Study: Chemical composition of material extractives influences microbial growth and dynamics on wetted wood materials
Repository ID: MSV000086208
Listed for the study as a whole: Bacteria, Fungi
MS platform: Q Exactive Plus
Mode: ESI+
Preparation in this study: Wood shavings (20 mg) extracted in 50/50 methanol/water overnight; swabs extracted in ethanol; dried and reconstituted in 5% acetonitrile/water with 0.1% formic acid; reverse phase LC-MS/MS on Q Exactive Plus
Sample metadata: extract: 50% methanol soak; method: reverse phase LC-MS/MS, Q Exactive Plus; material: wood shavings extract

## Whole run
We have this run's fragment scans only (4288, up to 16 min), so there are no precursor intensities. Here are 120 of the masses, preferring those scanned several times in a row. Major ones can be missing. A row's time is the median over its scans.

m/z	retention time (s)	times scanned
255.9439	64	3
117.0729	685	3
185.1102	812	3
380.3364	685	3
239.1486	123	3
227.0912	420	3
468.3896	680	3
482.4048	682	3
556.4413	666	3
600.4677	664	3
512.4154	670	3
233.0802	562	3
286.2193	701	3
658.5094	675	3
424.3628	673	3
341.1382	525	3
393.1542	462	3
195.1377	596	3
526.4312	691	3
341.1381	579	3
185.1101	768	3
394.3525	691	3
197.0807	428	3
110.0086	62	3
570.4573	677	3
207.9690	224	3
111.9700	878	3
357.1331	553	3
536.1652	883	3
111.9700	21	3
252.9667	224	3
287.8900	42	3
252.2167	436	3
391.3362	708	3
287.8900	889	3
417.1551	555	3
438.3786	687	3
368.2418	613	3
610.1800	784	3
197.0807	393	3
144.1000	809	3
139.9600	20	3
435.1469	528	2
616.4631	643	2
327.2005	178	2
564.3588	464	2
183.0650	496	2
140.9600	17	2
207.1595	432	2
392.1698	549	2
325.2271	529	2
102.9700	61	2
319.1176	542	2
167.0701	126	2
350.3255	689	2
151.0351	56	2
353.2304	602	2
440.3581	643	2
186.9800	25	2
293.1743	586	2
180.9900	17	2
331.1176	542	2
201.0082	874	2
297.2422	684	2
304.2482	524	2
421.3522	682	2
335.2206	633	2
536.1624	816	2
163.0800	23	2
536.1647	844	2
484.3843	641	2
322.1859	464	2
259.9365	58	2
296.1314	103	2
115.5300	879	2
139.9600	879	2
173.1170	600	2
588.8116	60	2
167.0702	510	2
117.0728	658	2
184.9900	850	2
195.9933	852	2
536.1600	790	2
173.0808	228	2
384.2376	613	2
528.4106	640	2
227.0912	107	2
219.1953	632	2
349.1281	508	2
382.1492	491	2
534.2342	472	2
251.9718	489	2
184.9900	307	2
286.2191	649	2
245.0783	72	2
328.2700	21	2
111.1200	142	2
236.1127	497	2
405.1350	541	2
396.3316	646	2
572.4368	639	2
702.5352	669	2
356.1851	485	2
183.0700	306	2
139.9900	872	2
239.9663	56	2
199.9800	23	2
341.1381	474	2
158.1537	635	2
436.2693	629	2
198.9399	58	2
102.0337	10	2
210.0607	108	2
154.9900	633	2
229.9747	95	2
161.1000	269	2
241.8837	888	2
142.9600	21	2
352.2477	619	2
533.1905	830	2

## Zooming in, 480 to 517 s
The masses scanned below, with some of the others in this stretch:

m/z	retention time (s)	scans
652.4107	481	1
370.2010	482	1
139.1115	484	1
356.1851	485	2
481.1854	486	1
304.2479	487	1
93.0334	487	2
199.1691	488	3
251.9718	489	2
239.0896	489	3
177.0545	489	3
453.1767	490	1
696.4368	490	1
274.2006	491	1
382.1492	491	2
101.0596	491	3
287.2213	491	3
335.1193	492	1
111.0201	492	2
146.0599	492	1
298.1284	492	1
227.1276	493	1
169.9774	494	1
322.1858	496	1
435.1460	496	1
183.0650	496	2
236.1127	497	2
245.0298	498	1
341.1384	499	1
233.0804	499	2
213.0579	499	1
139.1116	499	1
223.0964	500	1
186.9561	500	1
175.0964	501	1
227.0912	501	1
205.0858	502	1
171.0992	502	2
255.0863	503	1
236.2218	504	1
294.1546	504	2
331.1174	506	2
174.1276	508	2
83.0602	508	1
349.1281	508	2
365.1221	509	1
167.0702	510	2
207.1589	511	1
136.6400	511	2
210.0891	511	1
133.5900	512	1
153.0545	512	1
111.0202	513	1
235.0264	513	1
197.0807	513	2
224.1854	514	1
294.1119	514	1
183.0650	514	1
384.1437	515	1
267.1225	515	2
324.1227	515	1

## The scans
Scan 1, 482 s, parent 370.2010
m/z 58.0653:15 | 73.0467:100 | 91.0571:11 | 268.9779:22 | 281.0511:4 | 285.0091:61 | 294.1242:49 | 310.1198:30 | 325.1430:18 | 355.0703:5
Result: Neutral losses: C2H7N to 325.1430. Low-mass fragments fit 58.0653 C3H8N+.

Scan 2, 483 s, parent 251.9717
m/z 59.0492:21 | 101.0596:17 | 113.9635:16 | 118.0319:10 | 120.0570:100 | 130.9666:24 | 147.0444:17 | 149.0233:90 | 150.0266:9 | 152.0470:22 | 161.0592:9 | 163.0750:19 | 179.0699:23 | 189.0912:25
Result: No annotation.

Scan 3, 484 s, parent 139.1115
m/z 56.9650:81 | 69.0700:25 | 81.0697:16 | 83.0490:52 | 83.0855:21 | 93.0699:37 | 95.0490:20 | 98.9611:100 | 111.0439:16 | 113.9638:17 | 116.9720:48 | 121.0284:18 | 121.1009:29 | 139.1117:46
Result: Ion formula C9H15O+; adduct and structure open.

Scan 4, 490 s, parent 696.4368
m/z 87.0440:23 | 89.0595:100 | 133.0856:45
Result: Likely HO-PEG15-OH, OCCOCCOCCOCCOCCOCCOCCOCCOCCOCCOCCOCCOCCOCCOCCO (C30H62O16, [M+NH4]+). Confidence 0.88. Likely class: Organooxygen compounds.
Chance of each structure for C30H62O16 [M+NH4]+:
  HO-PEG15-OH, OCCOCCOCCOCCOCCOCCOCCOCCOCCOCCOCCOCCOCCOCCOCCO (0.88)
  something else (0.12)
Annotated peaks:
  87.0440 = C4H7O2+
  89.0595 = C4H9O2+
  133.0856 = C6H13O3+

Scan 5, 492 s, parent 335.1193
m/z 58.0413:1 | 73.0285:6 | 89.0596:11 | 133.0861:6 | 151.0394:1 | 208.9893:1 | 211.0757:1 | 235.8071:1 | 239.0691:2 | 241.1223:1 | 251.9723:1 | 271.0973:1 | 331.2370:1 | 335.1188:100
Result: Low-mass fragments fit 133.0861 C6H13O3+, 89.0596 C4H9O2+, 73.0285 C3H5O2+. Often a marker: 133.0861 (polyethylene glycol unit), 89.0596 (polyethylene glycol unit); isomers are possible.

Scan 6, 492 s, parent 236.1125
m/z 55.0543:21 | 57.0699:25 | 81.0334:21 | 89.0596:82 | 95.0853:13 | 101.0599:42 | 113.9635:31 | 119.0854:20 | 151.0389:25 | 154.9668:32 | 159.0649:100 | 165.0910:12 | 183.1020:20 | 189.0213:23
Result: Ion formula probably C9H18NO6+. Confidence 0.86.
Chance of each structure for C9H14O6 [M+NH4]+:
  triacetin, CC(=O)OCC(COC(C)=O)OC(C)=O (0.13)
  something else (0.87)
Annotated peaks:
  55.0543 = C4H7+
  57.0699 = C4H9+
  81.0334 = C5H5O+
  89.0596 = C4H9O2+
  95.0853 = C7H11+
  101.0599 = C5H9O2+
  151.0389 = C8H7O3+
  159.0649 = C7H11O4+ loss of C2H7NO2

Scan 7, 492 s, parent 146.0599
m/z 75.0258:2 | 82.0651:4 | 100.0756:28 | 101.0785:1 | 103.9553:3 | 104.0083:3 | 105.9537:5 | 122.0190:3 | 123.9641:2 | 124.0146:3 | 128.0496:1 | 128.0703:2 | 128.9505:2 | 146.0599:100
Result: Ion formula probably C9H8NO+.

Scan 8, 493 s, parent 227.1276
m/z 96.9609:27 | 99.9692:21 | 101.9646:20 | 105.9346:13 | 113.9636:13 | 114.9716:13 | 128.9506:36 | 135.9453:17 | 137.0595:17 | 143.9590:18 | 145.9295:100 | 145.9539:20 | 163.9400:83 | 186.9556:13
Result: Likely inorganic or metal-containing ion. Confidence 0.80.

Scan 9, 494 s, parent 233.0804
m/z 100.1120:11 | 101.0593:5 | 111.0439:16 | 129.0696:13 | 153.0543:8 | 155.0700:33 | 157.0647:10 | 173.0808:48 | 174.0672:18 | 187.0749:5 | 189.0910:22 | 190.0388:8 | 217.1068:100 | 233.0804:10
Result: Ion formula probably C13H13O4+.

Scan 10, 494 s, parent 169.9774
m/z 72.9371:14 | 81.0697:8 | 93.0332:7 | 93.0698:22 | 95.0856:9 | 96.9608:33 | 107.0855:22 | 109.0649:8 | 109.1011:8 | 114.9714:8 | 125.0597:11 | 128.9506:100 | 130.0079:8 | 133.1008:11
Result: Likely iron adduct ion: FeC4H6N2O2+. Confidence 0.97.

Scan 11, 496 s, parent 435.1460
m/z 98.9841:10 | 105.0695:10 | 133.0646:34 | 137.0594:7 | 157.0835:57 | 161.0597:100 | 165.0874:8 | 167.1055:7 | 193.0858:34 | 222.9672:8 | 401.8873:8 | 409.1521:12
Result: Formula candidates: C16H28NaO12+ 0.21; C20H28NaO7S+ 0.10. Low-mass fragments fit 105.0695 C8H9+.

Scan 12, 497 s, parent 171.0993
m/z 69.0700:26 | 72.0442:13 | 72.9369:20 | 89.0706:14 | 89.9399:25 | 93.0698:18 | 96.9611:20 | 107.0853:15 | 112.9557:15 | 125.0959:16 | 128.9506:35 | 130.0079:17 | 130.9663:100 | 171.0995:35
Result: No annotation.

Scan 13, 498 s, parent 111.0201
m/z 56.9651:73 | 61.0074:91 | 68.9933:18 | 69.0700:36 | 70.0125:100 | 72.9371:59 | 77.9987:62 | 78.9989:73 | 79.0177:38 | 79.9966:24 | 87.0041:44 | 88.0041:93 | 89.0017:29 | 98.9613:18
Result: Unknown.

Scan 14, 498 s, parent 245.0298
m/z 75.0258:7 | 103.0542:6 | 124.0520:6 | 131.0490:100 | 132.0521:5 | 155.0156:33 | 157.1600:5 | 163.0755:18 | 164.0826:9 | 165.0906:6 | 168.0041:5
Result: Formula candidates: C10H13O3S2+ 0.83. Top candidate: [M+H]+ of C10H12O3S2. If C10H13O3S2+: fragments: 165.0906 C10H13O2+, 163.0755 C10H11O2+, 155.0156 C7H7O2S+, 131.0490 C9H7O+, 103.0542 C8H7+, 75.0258 C3H7S+.

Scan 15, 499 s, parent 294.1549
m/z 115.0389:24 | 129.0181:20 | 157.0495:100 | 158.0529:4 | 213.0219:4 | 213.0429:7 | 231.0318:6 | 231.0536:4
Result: Likely Triethyl citrate, CCOC(=O)CC(O)(CC(=O)OCC)C(=O)OCC (C12H20O7, [M+NH4]+). Confidence 0.86. Likely class: Carboxylic acids and derivatives.
Chance of each structure for C12H20O7 [M+NH4]+:
  Triethyl citrate, CCOC(=O)CC(O)(CC(=O)OCC)C(=O)OCC (0.86)
  something else (0.14)
Annotated peaks:
  115.0389 = C5H7O3+
  129.0181 = C5H5O4+
  157.0495 = C7H9O4+

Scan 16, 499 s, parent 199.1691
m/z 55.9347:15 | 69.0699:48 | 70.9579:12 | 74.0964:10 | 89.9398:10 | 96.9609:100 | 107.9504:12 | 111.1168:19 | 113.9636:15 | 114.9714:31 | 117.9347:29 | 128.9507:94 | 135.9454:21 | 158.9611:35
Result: Ion formula probably C12H23O2+. Much of the strong signal is not assigned to this ion.

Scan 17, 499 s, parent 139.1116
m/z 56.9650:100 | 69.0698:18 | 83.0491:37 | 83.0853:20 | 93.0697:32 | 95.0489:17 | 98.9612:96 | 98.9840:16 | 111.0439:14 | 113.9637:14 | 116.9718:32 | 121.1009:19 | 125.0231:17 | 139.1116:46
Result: Ion formula C9H15O+; adduct and structure open. Much of the strong signal is not assigned to this ion.

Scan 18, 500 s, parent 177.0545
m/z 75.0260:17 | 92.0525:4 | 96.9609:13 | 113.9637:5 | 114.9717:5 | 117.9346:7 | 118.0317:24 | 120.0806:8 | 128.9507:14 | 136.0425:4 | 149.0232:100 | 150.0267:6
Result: Ion formula probably C10H9O3+. Possibly formed in the source. Confidence 0.78.
Annotated peaks:
  149.0232 = C8H5O3+ loss of C2H4

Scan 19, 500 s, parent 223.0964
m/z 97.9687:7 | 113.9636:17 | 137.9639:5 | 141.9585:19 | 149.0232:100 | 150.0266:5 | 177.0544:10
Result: [M+H]+ of C12H14O4; best candidate, uncertain: Diethyl phthalate, CCOC(=O)c1ccccc1C(=O)OCC. Confidence 0.58. Likely class: Benzene and substituted derivatives.
Chance of each structure for C12H14O4 [M+H]+:
  Diethyl phthalate, CCOC(=O)c1ccccc1C(=O)OCC (0.58)
  something else (0.42)
Annotated peaks:
  149.0232 = C8H5O3+ loss of C4H10O
  177.0544 = C10H9O3+ loss of C2H6O

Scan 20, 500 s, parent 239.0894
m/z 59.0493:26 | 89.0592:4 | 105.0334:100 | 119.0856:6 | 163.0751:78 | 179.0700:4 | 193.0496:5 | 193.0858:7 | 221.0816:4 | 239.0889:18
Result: [M+Na]+ of C10H16O5; best candidate, uncertain: Lactone G (AA-DEG), O=C1CCCCC(=O)OCCOCCO1. This ion alone may not settle the call. Confidence 0.56.
Annotated peaks:
  59.0493 = C3H7O+
  89.0592 = C4H9O2+
  105.0334 = C7H5O+
  119.0856 = C9H11+
  163.0751 = C10H11O2+
  179.0700 = C10H11O3+
  239.0889 = precursor

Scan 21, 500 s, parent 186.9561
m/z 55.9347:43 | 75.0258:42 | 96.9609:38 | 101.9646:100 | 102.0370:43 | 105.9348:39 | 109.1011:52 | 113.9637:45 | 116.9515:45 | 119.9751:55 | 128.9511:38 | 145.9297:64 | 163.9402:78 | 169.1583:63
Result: Likely inorganic or metal-containing ion. Confidence 0.80.

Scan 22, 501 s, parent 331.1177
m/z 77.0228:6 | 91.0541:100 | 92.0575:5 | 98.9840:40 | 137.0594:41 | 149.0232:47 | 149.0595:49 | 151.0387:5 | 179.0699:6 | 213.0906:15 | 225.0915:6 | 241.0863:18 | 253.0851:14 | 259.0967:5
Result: C18H19O6+; most likely C18H18O6 as [M+H]+. No structure assigned. Confidence 0.84.
Annotated peaks:
  77.0228 = C2H5O3+
  91.0541 = C7H7+
  137.0594 = C8H9O2+
  149.0232 = C8H5O3+
  149.0595 = C9H9O2+
  151.0387 = C8H7O3+
  179.0699 = C10H11O3+
  213.0906 = C14H13O2+
  225.0915 = C15H13O2+
  241.0863 = C15H13O3+ loss of C3H6O3
  253.0851 = C16H13O3+ loss of C2H6O3
  259.0967 = C15H15O4+ loss of C3H4O2

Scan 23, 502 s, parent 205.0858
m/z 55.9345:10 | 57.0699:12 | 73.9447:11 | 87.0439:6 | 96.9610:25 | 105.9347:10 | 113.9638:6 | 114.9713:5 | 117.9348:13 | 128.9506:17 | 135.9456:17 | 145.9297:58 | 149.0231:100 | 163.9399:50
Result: Ion formula probably C12H13O3+. Possibly formed in the source. Much of the strong signal is not assigned to this ion.

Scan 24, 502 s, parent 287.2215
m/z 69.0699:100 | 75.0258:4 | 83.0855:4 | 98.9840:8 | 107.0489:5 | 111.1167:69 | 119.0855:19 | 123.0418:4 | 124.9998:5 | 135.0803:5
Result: [M+H]+ of C16H30O4; probably 2,2,4-Trimethyl-1,3-pentadienol diisobutyrate, CC(C)C(=O)OCC(C)(C)C(OC(=O)C(C)C)C(C)C or a near isomer. Confidence 0.86. Likely class: Carboxylic acids and derivatives.
Chance of each structure for C16H30O4 [M+H]+:
  2,2,4-Trimethyl-1,3-pentadienol diisobutyrate, CC(C)C(=O)OCC(C)(C)C(OC(=O)C(C)C)C(C)C (0.47)
  something else (0.53)
Annotated peaks:
  69.0699 = C5H9+
  83.0855 = C6H11+
  107.0489 = C7H7O+
  111.1167 = C8H15+
  119.0855 = C9H11+
  135.0803 = C9H11O+

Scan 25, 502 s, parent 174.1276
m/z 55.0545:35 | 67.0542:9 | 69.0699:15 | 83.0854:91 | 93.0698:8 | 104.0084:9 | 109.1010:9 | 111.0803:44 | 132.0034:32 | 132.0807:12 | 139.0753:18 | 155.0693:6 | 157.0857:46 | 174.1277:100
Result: Ion formula C12H16N+; adduct and structure open. A better scan would help confirm this. Confidence 0.97.
Annotated peaks:
  55.0545 = C4H7+
  67.0542 = C5H7+
  69.0699 = C5H9+
  83.0854 = C6H11+ loss of C6H5N
  93.0698 = C7H9+ loss of C5H7N
  109.1010 = C8H13+ loss of C4H3N
  132.0807 = C9H10N+ loss of C3H6
  174.1277 = precursor

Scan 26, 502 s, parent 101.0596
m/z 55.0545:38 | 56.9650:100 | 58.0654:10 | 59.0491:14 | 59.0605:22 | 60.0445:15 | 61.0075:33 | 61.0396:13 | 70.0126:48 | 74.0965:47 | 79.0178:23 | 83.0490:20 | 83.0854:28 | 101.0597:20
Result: Ion formula C5H9O2+; adduct and structure open. Possibly formed in the source. Much of the strong signal is not assigned to this ion.

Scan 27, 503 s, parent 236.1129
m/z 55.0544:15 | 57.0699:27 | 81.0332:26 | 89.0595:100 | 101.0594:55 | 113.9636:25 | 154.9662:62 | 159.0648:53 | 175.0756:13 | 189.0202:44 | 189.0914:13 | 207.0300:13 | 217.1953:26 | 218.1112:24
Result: Ion formula probably C9H18NO6+. Confidence 0.83.
Annotated peaks:
  55.0544 = C4H7+
  57.0699 = C4H9+
  81.0332 = C5H5O+
  89.0595 = C4H9O2+
  101.0594 = C5H9O2+
  159.0648 = C7H11O4+ loss of C2H7NO2

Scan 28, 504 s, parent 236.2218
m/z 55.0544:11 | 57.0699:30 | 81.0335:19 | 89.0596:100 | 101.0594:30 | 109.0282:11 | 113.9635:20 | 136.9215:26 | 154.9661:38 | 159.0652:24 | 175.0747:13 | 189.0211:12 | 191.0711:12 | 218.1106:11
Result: Ion formula probably C12H30NO3+.

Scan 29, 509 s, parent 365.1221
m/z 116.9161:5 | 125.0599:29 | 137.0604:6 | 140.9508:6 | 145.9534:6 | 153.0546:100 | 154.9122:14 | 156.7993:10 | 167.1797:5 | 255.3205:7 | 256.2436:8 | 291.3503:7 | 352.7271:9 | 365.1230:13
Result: Formula candidates: C18H21O8+ 0.30. Low-mass fragments fit 153.0546 C8H9O3+, 137.0604 C8H9O2+, 125.0599 C7H9O2+.

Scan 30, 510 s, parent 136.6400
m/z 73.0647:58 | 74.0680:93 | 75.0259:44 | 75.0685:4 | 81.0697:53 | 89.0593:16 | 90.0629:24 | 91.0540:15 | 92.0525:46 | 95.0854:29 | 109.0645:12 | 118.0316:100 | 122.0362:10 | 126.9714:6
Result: Unassigned.

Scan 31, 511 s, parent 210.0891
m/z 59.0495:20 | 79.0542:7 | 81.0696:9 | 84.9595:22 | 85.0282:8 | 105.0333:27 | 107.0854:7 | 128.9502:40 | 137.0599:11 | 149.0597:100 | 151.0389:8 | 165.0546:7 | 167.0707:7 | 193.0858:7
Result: Low-mass fragments fit 167.0707 C9H11O3+, 107.0854 C8H11+, 85.0282 C4H5O2+, 81.0696 C6H9+, 79.0542 C6H7+, 59.0495 C3H7O+.

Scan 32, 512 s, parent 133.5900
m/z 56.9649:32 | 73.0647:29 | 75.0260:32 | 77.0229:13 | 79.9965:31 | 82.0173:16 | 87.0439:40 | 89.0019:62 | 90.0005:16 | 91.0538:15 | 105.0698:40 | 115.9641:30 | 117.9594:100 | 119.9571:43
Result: Unassigned.

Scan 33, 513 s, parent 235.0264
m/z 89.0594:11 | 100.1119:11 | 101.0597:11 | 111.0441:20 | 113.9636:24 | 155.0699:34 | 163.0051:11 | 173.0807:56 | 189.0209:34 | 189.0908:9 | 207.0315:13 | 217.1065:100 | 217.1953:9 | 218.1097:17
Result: Neutral losses: CO to 207.0315, CH2O2 to 189.0209, SO3 to 155.0699. Low-mass fragments fit 111.0441 C6H7O2+, 101.0597 C5H9O2+, 89.0594 C4H9O2+.

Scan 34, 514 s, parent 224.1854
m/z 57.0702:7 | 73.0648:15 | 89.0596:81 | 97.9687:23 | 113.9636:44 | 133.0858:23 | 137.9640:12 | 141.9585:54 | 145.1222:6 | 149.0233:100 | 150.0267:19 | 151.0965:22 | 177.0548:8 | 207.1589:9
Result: Ion formula probably C10H26NO4+. Much of the strong signal is not assigned to this ion.

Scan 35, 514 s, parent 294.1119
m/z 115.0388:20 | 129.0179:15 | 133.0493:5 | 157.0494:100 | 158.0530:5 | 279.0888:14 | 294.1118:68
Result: Formula candidates: C10H20N3O5S+ 0.17. Low-mass fragments fit 115.0388 C5H7O3+.

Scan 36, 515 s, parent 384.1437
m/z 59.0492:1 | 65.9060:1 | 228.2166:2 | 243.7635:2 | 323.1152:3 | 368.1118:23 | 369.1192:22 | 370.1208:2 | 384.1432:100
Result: Ion formula probably C21H22NO6+. Confidence 0.83.
Annotated peaks:
  59.0492 = C3H7O+
  323.1152 = C19H17NO4+•
  368.1118 = C20H18NO6+ loss of CH4
  369.1192 = C20H19NO6+•
  384.1432 = precursor

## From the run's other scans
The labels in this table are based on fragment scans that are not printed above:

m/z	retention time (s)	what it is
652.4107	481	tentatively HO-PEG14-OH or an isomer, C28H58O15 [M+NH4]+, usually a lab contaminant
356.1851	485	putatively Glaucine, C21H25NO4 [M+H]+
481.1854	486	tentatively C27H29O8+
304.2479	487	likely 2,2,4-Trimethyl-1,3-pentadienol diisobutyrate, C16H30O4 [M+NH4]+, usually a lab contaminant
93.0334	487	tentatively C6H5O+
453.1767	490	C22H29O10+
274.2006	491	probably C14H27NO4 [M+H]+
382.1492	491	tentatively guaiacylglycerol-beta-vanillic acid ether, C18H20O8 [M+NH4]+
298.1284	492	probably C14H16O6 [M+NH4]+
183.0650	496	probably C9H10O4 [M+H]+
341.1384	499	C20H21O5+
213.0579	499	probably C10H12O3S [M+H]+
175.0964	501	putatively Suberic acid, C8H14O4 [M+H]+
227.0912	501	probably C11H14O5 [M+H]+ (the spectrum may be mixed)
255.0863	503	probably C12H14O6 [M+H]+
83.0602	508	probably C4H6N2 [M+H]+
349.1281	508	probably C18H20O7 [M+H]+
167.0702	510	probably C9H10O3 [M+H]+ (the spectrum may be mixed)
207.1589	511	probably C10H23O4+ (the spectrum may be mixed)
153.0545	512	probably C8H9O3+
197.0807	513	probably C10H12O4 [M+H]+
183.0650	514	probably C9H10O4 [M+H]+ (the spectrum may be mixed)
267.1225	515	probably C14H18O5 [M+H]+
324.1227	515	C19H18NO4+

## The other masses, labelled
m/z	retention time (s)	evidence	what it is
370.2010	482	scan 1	unknown
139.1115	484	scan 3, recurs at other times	probably C9H15O+ (perhaps background, or a peak's tail)
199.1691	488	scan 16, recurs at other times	tentatively C12H23O2+ (the spectrum may be mixed) (perhaps background, or a peak's tail)
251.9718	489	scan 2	unknown
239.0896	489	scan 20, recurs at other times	tentatively Lactone G (AA-DEG), C10H16O5 [M+Na]+, usually a lab contaminant (perhaps background, or a peak's tail)
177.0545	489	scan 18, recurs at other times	tentatively C10H9O3+ (perhaps background, or a peak's tail)
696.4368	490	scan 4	likely HO-PEG15-OH, C30H62O16 [M+NH4]+, usually a lab contaminant
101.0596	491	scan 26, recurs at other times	probably C5H9O2+ (the spectrum may be mixed) (perhaps background, or a peak's tail)
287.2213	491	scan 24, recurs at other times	likely 2,2,4-Trimethyl-1,3-pentadienol diisobutyrate or an isomer, C16H30O4 [M+H]+, usually a lab contaminant (perhaps background, or a peak's tail)
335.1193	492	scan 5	unknown
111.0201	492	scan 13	unknown
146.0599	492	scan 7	tentatively C9H8NO+
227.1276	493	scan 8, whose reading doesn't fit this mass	unknown
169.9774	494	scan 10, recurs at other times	probably an iron adduct ion (perhaps background, or a peak's tail)
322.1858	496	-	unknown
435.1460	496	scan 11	unknown
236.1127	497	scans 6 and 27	tentatively C9H18NO6+
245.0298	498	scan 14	unknown
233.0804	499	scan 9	tentatively C13H13O4+
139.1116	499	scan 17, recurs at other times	probably C9H15O+ (the spectrum may be mixed) (perhaps background, or a peak's tail)
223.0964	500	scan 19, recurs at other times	tentatively Diethyl phthalate, C12H14O4 [M+H]+, usually a lab contaminant (perhaps background, or a peak's tail)
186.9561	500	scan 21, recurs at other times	probably an inorganic or metal-containing ion (perhaps background, or a peak's tail)
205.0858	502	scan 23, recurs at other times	tentatively C12H13O3+ (the spectrum may be mixed) (perhaps background, or a peak's tail)
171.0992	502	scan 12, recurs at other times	unknown (perhaps background, or a peak's tail)
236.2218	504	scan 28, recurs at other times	tentatively C12H30NO3+ (perhaps background, or a peak's tail)
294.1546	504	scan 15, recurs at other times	likely Triethyl citrate, C12H20O7 [M+NH4]+, usually a lab contaminant (perhaps background, or a peak's tail)
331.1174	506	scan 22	probably C18H18O6 [M+H]+
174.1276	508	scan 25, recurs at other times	probably C12H16N+ (perhaps background, or a peak's tail)
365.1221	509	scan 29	unknown
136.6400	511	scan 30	unknown
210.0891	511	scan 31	unknown
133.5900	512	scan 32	unknown
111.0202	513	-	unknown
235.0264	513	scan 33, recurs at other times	unknown (perhaps background, or a peak's tail)
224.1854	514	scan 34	tentatively C10H26NO4+ (the spectrum may be mixed)
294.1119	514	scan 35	unknown
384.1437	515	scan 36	tentatively C21H22NO6+